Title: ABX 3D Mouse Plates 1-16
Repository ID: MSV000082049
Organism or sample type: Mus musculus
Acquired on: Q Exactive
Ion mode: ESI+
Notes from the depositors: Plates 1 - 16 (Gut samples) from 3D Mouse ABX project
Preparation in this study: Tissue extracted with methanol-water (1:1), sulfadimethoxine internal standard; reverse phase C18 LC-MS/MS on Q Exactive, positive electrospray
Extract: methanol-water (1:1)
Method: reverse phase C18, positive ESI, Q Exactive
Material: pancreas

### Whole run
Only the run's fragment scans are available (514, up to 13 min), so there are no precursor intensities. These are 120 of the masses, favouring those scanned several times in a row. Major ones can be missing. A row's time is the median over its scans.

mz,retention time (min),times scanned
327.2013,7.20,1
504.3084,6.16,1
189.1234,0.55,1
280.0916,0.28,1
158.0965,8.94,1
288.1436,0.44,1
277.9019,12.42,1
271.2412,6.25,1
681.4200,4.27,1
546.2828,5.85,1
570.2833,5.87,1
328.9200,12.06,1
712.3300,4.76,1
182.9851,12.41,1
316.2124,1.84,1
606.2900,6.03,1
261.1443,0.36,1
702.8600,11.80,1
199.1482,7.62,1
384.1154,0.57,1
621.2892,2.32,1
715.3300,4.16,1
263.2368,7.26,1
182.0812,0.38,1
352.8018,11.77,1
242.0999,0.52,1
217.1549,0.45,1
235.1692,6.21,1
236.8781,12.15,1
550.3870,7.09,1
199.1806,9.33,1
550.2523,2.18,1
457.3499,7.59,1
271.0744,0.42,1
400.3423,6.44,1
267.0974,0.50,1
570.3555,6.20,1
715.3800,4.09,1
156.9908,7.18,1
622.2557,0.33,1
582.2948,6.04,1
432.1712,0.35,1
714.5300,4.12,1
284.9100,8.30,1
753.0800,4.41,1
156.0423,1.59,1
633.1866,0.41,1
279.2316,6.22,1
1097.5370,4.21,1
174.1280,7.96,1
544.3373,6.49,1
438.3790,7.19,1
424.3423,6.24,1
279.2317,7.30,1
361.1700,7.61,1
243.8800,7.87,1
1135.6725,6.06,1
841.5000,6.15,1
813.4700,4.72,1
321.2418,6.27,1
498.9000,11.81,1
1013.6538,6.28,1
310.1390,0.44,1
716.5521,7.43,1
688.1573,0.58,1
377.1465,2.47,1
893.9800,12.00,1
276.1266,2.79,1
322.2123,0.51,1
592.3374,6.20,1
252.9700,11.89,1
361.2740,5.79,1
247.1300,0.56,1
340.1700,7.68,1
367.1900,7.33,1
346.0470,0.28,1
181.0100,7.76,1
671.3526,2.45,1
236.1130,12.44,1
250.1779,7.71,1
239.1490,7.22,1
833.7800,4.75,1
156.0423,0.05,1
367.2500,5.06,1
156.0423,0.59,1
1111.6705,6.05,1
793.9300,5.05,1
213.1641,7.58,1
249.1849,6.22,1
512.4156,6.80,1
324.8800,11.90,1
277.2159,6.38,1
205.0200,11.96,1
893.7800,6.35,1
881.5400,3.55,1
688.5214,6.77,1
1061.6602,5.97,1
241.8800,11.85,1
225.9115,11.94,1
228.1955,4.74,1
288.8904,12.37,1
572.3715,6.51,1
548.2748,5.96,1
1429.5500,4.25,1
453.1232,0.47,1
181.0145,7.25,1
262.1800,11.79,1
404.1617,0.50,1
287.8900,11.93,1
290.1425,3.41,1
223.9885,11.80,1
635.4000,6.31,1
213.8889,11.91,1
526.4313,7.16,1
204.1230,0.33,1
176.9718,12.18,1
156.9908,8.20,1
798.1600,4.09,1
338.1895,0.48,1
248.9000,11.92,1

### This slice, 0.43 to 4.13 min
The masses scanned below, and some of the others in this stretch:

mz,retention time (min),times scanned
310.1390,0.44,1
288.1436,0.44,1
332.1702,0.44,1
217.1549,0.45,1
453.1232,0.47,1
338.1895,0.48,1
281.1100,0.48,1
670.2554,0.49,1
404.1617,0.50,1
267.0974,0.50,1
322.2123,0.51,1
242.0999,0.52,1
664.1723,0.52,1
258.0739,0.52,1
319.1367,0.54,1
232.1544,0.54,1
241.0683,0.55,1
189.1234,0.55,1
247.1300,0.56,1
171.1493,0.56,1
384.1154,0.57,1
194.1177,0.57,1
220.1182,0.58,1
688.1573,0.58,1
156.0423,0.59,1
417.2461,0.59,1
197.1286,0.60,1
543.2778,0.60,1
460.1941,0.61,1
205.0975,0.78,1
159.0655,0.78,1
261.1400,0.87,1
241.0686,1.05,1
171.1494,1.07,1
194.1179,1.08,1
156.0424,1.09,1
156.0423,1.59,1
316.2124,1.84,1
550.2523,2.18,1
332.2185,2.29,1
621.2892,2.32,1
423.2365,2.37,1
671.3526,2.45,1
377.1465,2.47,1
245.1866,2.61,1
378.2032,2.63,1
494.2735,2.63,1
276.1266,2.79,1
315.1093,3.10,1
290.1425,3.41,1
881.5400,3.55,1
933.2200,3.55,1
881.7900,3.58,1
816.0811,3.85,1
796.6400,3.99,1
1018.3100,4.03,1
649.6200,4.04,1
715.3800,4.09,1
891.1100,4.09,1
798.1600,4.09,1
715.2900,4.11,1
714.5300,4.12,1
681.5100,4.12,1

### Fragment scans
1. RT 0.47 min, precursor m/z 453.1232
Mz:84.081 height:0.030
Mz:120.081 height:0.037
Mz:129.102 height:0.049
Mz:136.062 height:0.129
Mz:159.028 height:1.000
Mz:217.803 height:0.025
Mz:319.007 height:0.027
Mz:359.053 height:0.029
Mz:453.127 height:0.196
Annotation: Assigned ions: 159.028 C5H4N4NaO+, 129.102 C6H13N2O+. Likely formula C16H22N4O10 ([M+Na]+, ion C16H22N4NaO10+). (p = 0.85)

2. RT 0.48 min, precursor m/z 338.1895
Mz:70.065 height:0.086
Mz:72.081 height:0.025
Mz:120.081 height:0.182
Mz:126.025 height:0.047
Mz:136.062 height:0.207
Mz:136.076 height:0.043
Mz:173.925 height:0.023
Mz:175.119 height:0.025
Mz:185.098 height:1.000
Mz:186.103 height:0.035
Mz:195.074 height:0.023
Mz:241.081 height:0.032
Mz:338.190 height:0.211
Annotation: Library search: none. Formula candidates: C17H28N3O2S+, score 0.64. The first would be C17H27N3O2S as [M+H]+. Assuming C17H28N3O2S+: peaks explained: 136.076 C8H10NO+, 120.081 C8H10N+, 70.065 C4H8N+.

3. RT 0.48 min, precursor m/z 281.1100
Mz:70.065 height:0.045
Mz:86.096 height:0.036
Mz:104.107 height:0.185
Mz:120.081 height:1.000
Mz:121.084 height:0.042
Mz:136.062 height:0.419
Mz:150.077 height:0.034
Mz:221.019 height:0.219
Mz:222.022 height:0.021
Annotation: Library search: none. No confident formula. Small ions: 136.062 C5H6N5+, 120.081 C8H10N+, 104.107 C5H14NO+. Often a marker: 136.062 (protonated adenine), 120.081 (phenylalanine immonium), 104.107 (choline); isomers are possible.

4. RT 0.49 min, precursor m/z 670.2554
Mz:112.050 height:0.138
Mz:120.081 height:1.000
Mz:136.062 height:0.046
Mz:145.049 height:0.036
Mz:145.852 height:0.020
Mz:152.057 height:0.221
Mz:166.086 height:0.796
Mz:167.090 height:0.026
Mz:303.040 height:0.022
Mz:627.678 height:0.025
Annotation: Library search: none. No confident formula. Small ions: 120.081 C8H10N+, 112.050 C4H6N3O+. Often a marker: 120.081 (phenylalanine immonium); isomers are possible.

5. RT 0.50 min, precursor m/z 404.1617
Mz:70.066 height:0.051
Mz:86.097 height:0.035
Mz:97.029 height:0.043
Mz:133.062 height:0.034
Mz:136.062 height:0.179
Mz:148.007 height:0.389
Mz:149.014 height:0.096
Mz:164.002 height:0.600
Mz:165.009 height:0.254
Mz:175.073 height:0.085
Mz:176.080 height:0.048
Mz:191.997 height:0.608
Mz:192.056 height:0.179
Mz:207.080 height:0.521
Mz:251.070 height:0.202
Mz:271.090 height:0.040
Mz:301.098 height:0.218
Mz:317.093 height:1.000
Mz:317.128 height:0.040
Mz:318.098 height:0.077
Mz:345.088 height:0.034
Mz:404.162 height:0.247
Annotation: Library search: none. No confident formula. Small ions: 136.062 C5H6N5+, 70.066 C4H8N+. Often a marker: 136.062 (protonated adenine); isomers are possible.

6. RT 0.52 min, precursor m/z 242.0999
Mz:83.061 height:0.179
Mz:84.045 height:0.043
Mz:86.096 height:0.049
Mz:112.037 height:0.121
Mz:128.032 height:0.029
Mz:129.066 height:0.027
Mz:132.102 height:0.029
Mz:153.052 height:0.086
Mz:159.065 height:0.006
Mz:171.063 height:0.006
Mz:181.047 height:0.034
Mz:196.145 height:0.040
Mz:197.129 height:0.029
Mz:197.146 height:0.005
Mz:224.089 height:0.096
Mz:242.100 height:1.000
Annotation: Fragments: 224.089 C9H15NNaO4+, 153.052 C6H10NaO3+, 112.037 C3H7NNaO2+, 86.096 C5H12N+. [M+Na]+ of C9H17NO5, probably pantothenic acid, CC(C)(CO)C(O)C(=O)NCCC(=O)O. (p = 0.87).
Possible structures for C9H17NO5 [M+Na]+ (probability): 87% pantothenic acid, CC(C)(CO)C(O)C(=O)NCCC(=O)O; 13% other

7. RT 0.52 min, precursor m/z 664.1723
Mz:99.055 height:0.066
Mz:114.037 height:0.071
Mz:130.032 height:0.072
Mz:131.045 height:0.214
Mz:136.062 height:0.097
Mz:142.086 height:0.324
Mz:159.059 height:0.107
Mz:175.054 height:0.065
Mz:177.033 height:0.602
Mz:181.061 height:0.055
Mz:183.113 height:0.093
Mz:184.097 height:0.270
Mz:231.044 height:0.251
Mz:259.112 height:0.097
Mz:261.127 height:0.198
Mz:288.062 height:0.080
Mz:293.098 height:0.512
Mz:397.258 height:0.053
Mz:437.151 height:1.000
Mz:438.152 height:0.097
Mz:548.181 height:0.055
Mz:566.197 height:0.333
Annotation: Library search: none. No confident formula. Losses from the precursor: H3PO4 to 566.197. Small ions: 142.086 C7H12NO2+, 136.062 C5H6N5+, 99.055 C4H7N2O+.

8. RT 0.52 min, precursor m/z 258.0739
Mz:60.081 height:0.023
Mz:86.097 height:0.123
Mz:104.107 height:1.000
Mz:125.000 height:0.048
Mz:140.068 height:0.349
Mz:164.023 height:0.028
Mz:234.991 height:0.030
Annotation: Comes out with scan 6, and the two masses fit one molecule, C9H17NO5, as [M+Na]+ there and [M+K]+ here. [M+K]+ of C9H17NO5, probably pantothenic acid, CC(C)(CO)C(O)C(=O)NCCC(=O)O. Another ion of the same compound would help confirm this. (p = 0.73)

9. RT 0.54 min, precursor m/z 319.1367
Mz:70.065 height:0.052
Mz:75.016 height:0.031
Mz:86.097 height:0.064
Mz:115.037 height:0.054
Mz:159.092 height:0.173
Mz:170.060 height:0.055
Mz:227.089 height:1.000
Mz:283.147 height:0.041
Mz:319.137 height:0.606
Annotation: Tentative composition C12H24NaO8+. A better scan would help confirm this. (p = 0.72)

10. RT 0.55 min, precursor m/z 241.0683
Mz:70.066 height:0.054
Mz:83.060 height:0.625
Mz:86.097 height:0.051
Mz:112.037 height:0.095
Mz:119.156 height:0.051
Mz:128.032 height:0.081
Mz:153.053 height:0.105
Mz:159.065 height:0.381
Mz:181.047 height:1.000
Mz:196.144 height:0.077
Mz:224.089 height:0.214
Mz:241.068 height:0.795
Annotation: Assigned product ions: 181.047 C7H10NaO4+, 159.065 C7H11O4+, 153.053 C6H10NaO3+. [M+Na]+ of C9H14O6, probably triacetin, CC(=O)OCC(COC(C)=O)OC(C)=O. (p = 0.83).
Possible structures for C9H14O6 [M+Na]+ (probability): 83% triacetin, CC(=O)OCC(COC(C)=O)OC(C)=O; 17% other

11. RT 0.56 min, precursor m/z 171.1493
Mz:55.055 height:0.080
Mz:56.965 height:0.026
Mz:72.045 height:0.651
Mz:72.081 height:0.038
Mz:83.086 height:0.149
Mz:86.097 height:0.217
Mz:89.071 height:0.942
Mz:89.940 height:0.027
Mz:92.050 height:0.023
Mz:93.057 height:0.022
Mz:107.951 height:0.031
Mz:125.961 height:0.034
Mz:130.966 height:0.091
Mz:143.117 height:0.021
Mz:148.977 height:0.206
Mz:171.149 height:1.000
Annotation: Assigned product ions: 89.071 C3H9N2O+, 86.097 C5H12N+, 72.045 C3H6NO+. Likely formula C9H18N2O ([M+H]+, ion C9H19N2O+). (p = 0.88).
Possible structures for C9H18N2O [M+H]+ (probability): 27% 3-Cyclohexyl-1,1-dimethylurea, CN(C)C(=O)NC1CCCCC1; 73% other

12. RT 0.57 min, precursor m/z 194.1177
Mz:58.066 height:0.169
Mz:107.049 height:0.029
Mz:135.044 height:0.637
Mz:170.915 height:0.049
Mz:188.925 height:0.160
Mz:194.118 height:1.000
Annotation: Fragment formulas: 135.044 C8H7O2+, 107.049 C7H7O+, 58.066 C3H8N+. [M]+ of C11H16NO2; a weak lead is (4-carboxyphenyl)methyl-trimethylazanium, C[N+](C)(C)Cc1ccc(C(=O)O)cc1 or something close to it. (p = 0.52).
Possible structures for C11H16NO2 [M]+ (probability): 43% (4-carboxyphenyl)methyl-trimethylazanium, C[N+](C)(C)Cc1ccc(C(=O)O)cc1; 3% (3-carboxyphenyl)methyl-trimethylazanium, C[N+](C)(C)Cc1cccc(C(=O)O)c1; 54% other

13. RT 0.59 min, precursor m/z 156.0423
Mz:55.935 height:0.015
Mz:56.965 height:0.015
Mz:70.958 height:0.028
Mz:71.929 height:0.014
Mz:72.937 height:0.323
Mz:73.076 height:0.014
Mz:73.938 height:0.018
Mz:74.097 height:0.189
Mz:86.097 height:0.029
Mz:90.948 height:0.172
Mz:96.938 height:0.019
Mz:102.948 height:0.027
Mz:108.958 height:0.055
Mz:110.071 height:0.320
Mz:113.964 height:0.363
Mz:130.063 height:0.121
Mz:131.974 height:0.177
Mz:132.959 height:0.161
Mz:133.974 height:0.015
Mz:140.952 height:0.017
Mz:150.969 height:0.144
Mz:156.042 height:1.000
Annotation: Likely inorganic or metal-containing ion. A better scan would help confirm this. (p = 0.78)

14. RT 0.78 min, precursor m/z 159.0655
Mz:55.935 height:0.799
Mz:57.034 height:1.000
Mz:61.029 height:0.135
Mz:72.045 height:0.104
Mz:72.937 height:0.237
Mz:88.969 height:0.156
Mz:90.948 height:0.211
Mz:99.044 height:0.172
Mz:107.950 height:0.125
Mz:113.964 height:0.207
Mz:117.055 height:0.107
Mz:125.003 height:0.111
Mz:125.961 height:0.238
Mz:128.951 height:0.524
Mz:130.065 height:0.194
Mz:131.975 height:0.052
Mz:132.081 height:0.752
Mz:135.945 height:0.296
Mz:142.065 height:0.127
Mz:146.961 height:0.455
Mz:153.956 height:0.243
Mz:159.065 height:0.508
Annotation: Fragment formulas: 117.055 C5H9O3+, 99.044 C5H7O2+, 61.029 C2H5O2+, 57.034 C3H5O+. Tentative composition C7H11O4+. Much of the strong signal is not assigned to this ion.

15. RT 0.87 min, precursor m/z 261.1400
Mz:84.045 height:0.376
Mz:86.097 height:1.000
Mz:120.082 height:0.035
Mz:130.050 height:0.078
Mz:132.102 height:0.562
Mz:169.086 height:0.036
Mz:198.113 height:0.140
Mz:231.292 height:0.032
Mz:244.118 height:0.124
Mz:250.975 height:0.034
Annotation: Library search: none. No confident formula. Small ions: 132.102 C6H14NO2+, 86.097 C5H12N+, 84.045 C4H6NO+. Often a marker: 86.097 (leucine or isoleucine immonium), 84.045 (glutamate or glutamine fragment); isomers are possible.

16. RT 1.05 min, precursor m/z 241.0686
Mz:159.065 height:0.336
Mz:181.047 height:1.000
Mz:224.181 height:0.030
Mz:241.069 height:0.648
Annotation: Assigned product ions: 181.047 C7H10NaO4+, 159.065 C7H11O4+. Tentatively triacetin, CC(=O)OCC(COC(C)=O)OC(C)=O (C9H14O6, [M+Na]+). (p = 0.58).
Possible structures for C9H14O6 [M+Na]+ (probability): 58% triacetin, CC(=O)OCC(COC(C)=O)OC(C)=O; 5% dimethyl 3-acetyloxypentanedioate, COC(=O)CC(CC(=O)OC)OC(C)=O; 37% other

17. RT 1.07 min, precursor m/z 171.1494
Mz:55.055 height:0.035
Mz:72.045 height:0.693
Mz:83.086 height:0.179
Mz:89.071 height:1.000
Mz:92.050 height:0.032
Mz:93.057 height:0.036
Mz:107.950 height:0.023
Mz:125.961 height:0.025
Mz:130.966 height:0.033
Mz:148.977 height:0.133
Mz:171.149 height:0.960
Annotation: Peaks explained: 89.071 C3H9N2O+, 83.086 C6H11+, 72.045 C3H6NO+. Likely formula C9H18N2O ([M+H]+, ion C9H19N2O+). (p = 0.90).
Possible structures for C9H18N2O [M+H]+ (probability): 28% 3-Cyclohexyl-1,1-dimethylurea, CN(C)C(=O)NC1CCCCC1; 72% other

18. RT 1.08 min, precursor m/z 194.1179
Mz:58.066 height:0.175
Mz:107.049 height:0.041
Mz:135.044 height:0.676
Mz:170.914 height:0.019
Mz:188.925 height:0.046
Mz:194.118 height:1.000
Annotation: Assigned ions: 135.044 C8H7O2+, 107.049 C7H7O+, 58.066 C3H8N+. Tentatively (4-carboxyphenyl)methyl-trimethylazanium, C[N+](C)(C)Cc1ccc(C(=O)O)cc1 (C11H16NO2, [M]+). (p = 0.58).
Possible structures for C11H16NO2 [M]+ (probability): 58% (4-carboxyphenyl)methyl-trimethylazanium, C[N+](C)(C)Cc1ccc(C(=O)O)cc1; 6% (3-carboxyphenyl)methyl-trimethylazanium, C[N+](C)(C)Cc1cccc(C(=O)O)c1; 36% other

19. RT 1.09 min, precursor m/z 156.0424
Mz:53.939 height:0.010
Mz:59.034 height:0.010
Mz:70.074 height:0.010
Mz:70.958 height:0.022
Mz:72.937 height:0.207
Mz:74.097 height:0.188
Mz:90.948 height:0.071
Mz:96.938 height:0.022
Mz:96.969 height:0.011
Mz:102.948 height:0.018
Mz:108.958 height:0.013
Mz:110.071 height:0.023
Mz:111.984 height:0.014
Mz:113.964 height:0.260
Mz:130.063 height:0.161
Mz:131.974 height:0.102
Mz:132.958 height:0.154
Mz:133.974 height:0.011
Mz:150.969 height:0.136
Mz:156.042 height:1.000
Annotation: Likely inorganic or metal-containing ion. A better scan would help confirm this. (p = 0.78)

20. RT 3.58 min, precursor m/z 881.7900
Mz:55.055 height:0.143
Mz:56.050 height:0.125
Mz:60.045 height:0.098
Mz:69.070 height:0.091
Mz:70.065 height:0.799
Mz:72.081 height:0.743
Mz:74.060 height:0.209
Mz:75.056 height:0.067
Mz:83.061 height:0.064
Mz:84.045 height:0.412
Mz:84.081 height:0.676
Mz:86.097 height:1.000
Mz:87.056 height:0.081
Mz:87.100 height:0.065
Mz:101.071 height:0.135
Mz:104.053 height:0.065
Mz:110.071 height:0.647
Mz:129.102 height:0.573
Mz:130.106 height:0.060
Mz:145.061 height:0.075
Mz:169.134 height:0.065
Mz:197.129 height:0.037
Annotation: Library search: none. No confident formula. Small ions: 110.071 C5H8N3+, 86.097 C5H12N+, 84.081 C5H10N+, 72.081 C4H10N+, 70.065 C4H8N+. Often a marker: 110.071 (histidine immonium), 86.097 (leucine or isoleucine immonium), 84.081 (lysine or pipecolate immonium); isomers are possible.

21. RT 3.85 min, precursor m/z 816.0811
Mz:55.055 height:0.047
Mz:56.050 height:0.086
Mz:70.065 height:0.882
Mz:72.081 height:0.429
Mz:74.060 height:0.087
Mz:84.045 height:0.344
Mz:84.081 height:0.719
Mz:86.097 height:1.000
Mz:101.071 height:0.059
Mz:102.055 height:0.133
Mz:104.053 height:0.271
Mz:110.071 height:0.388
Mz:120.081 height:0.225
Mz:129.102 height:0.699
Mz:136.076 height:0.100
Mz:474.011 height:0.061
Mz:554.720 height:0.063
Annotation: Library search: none. No confident formula. Small ions: 129.102 C6H13N2O+, 86.097 C5H12N+, 84.081 C5H10N+, 72.081 C4H10N+, 70.065 C4H8N+. Often a marker: 86.097 (leucine or isoleucine immonium), 84.081 (lysine or pipecolate immonium), 70.065 (proline immonium); isomers are possible.

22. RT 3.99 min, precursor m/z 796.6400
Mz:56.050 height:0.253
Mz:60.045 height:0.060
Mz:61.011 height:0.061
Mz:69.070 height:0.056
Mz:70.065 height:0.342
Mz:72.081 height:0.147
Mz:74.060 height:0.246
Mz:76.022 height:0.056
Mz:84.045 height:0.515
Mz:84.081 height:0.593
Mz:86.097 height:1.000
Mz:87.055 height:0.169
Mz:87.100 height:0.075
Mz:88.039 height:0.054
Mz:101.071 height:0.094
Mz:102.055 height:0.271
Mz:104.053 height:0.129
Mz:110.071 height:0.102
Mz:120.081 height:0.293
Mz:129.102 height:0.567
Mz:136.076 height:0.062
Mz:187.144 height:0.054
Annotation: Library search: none. No confident formula. Small ions: 129.102 C6H13N2O+, 86.097 C5H12N+, 84.081 C5H10N+, 84.045 C4H6NO+, 70.065 C4H8N+. Often a marker: 86.097 (leucine or isoleucine immonium), 84.081 (lysine or pipecolate immonium), 84.045 (glutamate or glutamine fragment); isomers are possible.

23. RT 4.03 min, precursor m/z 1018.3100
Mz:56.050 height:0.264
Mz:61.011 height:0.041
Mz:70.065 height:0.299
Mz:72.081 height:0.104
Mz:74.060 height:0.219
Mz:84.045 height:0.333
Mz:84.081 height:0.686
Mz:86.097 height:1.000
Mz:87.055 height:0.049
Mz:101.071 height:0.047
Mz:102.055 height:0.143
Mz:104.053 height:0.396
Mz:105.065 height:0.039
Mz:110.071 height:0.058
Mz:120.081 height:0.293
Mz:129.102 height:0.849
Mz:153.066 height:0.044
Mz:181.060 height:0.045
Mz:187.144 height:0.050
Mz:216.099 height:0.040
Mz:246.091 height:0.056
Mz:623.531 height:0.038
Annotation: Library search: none. No confident formula. Small ions: 129.102 C6H13N2O+, 86.097 C5H12N+, 84.081 C5H10N+, 84.045 C4H6NO+, 70.065 C4H8N+. Often a marker: 86.097 (leucine or isoleucine immonium), 84.081 (lysine or pipecolate immonium), 84.045 (glutamate or glutamine fragment); isomers are possible.

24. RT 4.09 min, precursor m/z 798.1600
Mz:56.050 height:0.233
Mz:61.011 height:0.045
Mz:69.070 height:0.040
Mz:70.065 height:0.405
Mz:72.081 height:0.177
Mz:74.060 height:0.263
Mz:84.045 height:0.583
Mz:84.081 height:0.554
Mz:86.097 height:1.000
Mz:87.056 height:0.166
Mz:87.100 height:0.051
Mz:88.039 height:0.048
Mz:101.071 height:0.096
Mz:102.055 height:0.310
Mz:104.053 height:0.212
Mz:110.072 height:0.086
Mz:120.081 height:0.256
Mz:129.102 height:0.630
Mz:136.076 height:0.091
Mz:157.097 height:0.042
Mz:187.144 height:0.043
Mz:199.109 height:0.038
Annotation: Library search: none. No confident formula. Small ions: 129.102 C6H13N2O+, 86.097 C5H12N+, 84.081 C5H10N+, 84.045 C4H6NO+, 70.065 C4H8N+. Often a marker: 86.097 (leucine or isoleucine immonium), 84.081 (lysine or pipecolate immonium), 84.045 (glutamate or glutamine fragment); isomers are possible.

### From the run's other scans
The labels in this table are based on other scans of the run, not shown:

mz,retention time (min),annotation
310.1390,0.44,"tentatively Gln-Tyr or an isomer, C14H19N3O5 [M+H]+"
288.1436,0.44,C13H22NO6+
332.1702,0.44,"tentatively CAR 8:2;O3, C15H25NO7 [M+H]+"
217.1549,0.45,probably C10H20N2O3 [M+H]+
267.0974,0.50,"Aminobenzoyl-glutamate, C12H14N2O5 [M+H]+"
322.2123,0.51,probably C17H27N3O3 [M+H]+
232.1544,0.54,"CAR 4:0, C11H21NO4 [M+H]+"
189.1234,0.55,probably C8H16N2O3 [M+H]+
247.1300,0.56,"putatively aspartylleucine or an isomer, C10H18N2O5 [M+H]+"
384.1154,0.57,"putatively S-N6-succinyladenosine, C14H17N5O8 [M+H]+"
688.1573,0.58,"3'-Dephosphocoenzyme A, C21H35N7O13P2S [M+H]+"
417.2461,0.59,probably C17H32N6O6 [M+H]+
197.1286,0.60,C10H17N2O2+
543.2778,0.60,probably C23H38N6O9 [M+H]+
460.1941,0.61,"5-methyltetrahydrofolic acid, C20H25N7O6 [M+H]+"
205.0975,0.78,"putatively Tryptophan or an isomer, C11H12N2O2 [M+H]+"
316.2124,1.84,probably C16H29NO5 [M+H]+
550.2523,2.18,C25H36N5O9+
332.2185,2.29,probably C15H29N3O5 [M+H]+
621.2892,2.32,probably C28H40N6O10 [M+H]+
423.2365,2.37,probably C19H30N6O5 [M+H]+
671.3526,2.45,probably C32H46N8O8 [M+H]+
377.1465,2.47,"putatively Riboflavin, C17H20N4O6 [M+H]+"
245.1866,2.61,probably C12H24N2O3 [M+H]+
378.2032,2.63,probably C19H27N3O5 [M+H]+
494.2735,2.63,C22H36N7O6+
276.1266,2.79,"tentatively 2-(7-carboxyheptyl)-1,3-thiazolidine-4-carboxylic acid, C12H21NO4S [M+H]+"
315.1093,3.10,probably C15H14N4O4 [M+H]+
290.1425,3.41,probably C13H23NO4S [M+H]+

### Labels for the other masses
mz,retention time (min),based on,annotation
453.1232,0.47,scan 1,probably C16H22N4O10 [M+Na]+
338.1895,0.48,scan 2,unlabelled
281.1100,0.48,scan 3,unlabelled
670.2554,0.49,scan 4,unlabelled
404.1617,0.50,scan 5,unlabelled
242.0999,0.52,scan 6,"likely pantothenic acid, C9H17NO5 [M+Na]+"
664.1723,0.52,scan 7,unlabelled
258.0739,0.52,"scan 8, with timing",probably [M+K]+ of the molecule that gives 242.0999 (likely pantothenic acid)
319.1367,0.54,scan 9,tentatively C12H24NaO8+
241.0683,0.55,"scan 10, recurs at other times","likely triacetin, C9H14O6 [M+Na]+ (perhaps background, or a peak's tail)"
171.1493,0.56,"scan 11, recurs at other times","probably C9H18N2O [M+H]+ (perhaps background, or a peak's tail)"
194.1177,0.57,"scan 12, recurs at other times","tentatively (4-carboxyphenyl)methyl-trimethylazanium or an isomer, C11H16NO2 [M]+, usually a lab contaminant (perhaps background, or a peak's tail)"
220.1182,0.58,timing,probably [M+H]+ of the molecule that gives 242.0999 (likely pantothenic acid)
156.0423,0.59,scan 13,probably an inorganic or metal-containing ion
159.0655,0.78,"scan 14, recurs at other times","tentatively C7H11O4+ (the spectrum may be mixed) (perhaps background, or a peak's tail)"
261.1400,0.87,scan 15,unlabelled
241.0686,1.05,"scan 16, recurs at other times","tentatively triacetin, C9H14O6 [M+Na]+ (perhaps background, or a peak's tail)"
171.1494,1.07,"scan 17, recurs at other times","probably C9H18N2O [M+H]+ (perhaps background, or a peak's tail)"
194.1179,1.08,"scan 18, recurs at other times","tentatively (4-carboxyphenyl)methyl-trimethylazanium, C11H16NO2 [M]+, usually a lab contaminant (perhaps background, or a peak's tail)"
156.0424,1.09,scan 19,probably an inorganic or metal-containing ion
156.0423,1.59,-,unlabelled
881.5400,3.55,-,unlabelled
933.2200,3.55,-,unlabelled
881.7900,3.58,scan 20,unlabelled
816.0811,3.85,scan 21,unlabelled
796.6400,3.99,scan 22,unlabelled
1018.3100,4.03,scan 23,unlabelled
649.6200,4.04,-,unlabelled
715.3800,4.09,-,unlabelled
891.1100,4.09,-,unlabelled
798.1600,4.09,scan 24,unlabelled
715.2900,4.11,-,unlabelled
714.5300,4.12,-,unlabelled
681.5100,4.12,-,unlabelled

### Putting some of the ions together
- At 0.52 min, 3 masses probably come from one molecule, likely pantothenic acid (C9H17NO5): 242.0999 [M+Na]+, 220.1182 [M+H]+ and 258.0739 [M+K]+.